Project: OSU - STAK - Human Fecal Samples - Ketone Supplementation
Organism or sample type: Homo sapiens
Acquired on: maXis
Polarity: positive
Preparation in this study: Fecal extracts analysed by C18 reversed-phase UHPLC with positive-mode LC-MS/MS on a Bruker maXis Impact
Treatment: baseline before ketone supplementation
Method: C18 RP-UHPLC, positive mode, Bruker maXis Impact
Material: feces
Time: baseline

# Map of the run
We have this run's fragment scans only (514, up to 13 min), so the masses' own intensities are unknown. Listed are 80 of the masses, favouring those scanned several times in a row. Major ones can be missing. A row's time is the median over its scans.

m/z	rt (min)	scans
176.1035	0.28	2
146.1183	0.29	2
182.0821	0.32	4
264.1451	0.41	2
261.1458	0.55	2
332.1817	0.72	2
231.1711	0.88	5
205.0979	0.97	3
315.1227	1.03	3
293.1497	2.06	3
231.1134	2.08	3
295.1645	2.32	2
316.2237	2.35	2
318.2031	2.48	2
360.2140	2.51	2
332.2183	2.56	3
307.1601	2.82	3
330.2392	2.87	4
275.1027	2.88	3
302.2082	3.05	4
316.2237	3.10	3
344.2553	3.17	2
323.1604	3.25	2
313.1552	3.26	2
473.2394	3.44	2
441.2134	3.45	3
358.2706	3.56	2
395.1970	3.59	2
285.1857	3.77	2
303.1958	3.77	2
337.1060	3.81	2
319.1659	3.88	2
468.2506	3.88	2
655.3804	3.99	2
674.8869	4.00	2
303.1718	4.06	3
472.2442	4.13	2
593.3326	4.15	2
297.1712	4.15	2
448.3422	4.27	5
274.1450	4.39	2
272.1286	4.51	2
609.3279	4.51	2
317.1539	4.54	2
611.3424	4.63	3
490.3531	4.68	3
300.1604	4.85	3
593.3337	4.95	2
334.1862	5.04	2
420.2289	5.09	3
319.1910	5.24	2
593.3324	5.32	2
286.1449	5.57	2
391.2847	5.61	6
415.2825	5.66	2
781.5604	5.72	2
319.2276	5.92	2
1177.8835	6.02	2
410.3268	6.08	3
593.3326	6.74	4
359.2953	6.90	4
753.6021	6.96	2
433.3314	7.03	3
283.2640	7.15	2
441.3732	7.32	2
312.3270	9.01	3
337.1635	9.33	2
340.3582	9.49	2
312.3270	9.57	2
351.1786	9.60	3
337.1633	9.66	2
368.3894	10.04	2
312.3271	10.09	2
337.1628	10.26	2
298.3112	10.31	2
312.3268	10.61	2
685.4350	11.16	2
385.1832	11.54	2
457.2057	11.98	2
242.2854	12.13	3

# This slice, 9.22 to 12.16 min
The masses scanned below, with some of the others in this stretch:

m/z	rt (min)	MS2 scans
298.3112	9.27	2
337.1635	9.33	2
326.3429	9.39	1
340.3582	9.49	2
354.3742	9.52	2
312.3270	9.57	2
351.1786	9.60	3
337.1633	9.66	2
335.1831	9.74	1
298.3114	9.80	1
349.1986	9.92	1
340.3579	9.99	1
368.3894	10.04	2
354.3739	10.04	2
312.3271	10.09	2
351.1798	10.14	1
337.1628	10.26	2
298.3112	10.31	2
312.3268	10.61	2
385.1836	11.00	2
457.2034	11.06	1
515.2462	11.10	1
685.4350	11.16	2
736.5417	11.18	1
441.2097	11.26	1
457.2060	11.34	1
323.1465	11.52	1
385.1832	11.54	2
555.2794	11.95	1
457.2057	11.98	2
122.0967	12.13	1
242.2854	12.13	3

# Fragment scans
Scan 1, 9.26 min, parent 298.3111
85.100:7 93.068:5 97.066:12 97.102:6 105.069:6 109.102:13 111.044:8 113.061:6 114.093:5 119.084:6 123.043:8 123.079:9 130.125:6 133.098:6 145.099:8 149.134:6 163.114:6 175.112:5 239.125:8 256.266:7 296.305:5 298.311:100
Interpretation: Likely formula C19H39NO ([M+H]+, ion C19H40NO+).

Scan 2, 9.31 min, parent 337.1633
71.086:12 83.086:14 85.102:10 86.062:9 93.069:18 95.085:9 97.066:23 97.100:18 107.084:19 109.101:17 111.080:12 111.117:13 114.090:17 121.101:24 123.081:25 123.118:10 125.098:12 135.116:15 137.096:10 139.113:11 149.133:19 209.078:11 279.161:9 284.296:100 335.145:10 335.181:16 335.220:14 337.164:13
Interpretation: Ion formula probably C18H25O6+. This spectrum alone may not be enough to confirm it. (p = 0.57).
Peaks:
71.086: C5H11+
83.086: C6H11+
85.102: C6H13+
93.069: C7H9+
95.085: C7H11+
97.066: C6H9O+
97.100: C7H13+
107.084: C8H11+
109.101: C8H13+
111.080: C7H11O+
111.117: C8H15+
121.101: C9H13+
123.081: C8H11O+
123.118: C9H15+
125.098: C8H13O+
135.116: C10H15+
137.096: C9H13O+
149.133: C11H17+
279.161: C16H23O4+ loss of C2H2O2
337.164: C18H25O6+ precursor

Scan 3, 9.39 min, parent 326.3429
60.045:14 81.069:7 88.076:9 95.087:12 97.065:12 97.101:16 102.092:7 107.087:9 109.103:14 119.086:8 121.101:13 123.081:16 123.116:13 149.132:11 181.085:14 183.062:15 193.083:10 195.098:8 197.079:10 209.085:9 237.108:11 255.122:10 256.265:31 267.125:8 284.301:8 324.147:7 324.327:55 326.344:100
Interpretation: Ion formula probably C21H44NO+. A better scan would help confirm this.

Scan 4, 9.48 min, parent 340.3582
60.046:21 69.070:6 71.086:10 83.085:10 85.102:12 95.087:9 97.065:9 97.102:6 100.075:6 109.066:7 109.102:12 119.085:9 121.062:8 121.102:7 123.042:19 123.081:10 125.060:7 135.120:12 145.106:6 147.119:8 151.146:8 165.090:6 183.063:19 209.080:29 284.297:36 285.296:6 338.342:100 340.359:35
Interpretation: Likely formula C22H45NO ([M+H]+, ion C22H46NO+).

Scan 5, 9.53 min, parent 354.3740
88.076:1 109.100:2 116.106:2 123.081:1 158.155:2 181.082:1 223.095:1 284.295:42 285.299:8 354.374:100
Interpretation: Likely formula C23H47NO ([M+H]+, ion C23H48NO+). (p = 0.96). Class: Fatty Acyls.
Peaks:
116.106: C6H14NO+
158.155: C9H20NO+
284.295: C18H38NO+ loss of C5H10
354.374: C23H48NO+ precursor

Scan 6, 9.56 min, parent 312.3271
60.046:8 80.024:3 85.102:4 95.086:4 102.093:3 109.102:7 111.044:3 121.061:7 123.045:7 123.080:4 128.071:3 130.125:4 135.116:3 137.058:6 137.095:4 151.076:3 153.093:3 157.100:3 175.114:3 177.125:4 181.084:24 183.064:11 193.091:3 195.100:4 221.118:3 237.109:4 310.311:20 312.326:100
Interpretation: Likely formula C20H41NO ([M+H]+, ion C20H42NO+).

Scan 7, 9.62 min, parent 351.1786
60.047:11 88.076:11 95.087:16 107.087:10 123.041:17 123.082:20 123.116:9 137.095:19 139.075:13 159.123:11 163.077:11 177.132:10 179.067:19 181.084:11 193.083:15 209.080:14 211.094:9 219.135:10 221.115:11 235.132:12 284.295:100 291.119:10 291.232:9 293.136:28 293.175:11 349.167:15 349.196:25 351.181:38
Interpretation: Ion formula probably C17H28NaO6+. A better scan would help confirm this. (p = 0.70).
Peaks:
95.087: C7H11+
107.087: C8H11+
123.041: C5H8NaO2+
137.095: C7H14NaO+
139.075: C8H11O2+
163.077: C10H11O2+
179.067: C8H12NaO3+
181.084: C8H14NaO3+
193.083: C9H14NaO3+
211.094: C9H16NaO4+
219.135: C12H20NaO2+
221.115: C11H18NaO3+
291.119: C14H20NaO5+ loss of C3H8O
293.136: C14H22NaO5+ loss of C3H6O
351.181: C17H28NaO6+ precursor

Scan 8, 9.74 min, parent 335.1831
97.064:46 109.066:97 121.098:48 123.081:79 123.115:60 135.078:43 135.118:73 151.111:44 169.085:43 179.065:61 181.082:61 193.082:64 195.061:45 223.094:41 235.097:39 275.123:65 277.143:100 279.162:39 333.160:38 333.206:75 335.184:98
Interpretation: Ion formula probably C17H28NaO5+. A better scan would help confirm this.

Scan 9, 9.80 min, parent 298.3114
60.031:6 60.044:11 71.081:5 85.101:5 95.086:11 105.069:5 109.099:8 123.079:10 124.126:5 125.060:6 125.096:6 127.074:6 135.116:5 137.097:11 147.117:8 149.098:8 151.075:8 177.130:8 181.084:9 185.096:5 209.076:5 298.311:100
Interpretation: Likely formula C19H39NO ([M+H]+, ion C19H40NO+).

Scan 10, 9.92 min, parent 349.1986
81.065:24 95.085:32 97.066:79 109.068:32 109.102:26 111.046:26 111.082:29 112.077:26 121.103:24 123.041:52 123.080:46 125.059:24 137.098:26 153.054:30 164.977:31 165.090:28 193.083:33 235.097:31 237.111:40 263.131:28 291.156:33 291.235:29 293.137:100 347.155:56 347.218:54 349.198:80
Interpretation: Ion formula probably C18H30NaO5+. This spectrum alone may not be enough to confirm it. (p = 0.64).
Peaks:
95.085: C7H11+
97.066: C6H9O+
109.102: C8H13+
123.041: C5H8NaO2+
123.080: C8H11O+
125.059: C7H9O2+
137.098: C9H13O+
153.054: C8H9O3+
193.083: C9H14NaO3+
235.097: C11H16NaO4+
291.156: C15H24NaO4+ loss of C3H6O
293.137: C14H22NaO5+ loss of C4H8
349.198: C18H30NaO5+ precursor

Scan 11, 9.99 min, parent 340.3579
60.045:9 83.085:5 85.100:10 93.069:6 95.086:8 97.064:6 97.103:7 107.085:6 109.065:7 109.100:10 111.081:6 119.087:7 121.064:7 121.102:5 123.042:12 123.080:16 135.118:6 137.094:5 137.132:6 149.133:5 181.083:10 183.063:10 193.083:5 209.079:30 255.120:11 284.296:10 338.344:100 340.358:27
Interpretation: The ion is C22H46NO+.

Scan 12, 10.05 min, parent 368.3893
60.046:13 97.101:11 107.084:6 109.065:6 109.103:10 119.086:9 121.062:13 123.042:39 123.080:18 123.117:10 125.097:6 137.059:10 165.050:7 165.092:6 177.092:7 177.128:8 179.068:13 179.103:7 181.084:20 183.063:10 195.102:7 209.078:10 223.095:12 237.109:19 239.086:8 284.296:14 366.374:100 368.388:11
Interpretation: Low-mass fragments fit 123.117 C9H15+, 119.086 C9H11+, 109.103 C8H13+, 97.101 C7H13+.

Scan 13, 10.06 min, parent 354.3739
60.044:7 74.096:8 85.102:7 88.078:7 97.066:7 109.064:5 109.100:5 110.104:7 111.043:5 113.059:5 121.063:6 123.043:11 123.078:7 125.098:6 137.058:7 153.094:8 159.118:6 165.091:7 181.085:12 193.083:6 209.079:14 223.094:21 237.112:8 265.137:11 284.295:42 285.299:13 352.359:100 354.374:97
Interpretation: Ion formula probably C23H48NO+.

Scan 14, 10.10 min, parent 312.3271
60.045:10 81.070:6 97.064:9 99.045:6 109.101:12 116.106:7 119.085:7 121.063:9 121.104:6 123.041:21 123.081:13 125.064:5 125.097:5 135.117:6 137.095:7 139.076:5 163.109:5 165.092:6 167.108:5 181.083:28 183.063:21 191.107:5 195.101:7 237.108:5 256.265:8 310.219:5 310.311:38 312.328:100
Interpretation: Ion formula probably C20H42NO+. A better scan would help confirm this.

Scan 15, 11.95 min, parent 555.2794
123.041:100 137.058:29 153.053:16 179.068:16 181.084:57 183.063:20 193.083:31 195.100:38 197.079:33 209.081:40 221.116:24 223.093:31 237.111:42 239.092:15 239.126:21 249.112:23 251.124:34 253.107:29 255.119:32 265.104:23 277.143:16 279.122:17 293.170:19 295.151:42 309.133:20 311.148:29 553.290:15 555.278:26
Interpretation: Formula candidates: C26H44NaO11+, score 0.10.

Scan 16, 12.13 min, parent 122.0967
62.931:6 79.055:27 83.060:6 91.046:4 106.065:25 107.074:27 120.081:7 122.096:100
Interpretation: Likely formula C8H11N ([M+H]+, ion C8H12N+). (p = 0.95). Class: Pyridines and derivatives.
Structure candidates for C8H11N [M+H]+, most likely first:
2,4,6-Trimethylpyridine, Cc1cc(C)nc(C)c1 0.38
2,3,6-trimethylpyridine, Cc1ccc(C)c(C)n1 0.04
none of these 0.58
Peaks:
79.055: C6H7+ loss of C2H5N
106.065: C7H8N+ loss of CH4
122.096: C8H12N+ precursor

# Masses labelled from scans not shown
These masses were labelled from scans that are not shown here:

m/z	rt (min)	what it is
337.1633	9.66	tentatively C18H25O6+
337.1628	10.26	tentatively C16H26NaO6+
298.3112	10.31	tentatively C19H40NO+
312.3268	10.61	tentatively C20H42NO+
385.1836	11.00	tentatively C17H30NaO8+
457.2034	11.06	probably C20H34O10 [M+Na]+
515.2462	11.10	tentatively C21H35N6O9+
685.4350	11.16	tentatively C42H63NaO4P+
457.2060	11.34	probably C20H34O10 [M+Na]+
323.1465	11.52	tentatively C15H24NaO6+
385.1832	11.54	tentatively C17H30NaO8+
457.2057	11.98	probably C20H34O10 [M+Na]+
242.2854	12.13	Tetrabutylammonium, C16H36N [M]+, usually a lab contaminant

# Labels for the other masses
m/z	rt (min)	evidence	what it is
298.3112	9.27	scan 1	probably C19H39NO [M+H]+
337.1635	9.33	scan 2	tentatively C18H25O6+
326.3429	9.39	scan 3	tentatively C21H44NO+
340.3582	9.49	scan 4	probably C22H45NO [M+H]+
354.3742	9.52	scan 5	probably C23H47NO [M+H]+
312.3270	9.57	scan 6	probably C20H41NO [M+H]+
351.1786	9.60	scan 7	tentatively C17H28NaO6+
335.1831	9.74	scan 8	tentatively C17H28NaO5+
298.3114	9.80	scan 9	probably C19H39NO [M+H]+
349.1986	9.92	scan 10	tentatively C18H30NaO5+
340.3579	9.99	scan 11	probably C22H46NO+
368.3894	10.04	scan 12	not assigned
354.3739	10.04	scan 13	tentatively C23H48NO+
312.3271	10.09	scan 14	tentatively C20H42NO+
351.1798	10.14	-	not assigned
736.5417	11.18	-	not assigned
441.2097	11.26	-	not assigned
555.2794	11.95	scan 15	not assigned
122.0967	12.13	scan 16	probably C8H11N [M+H]+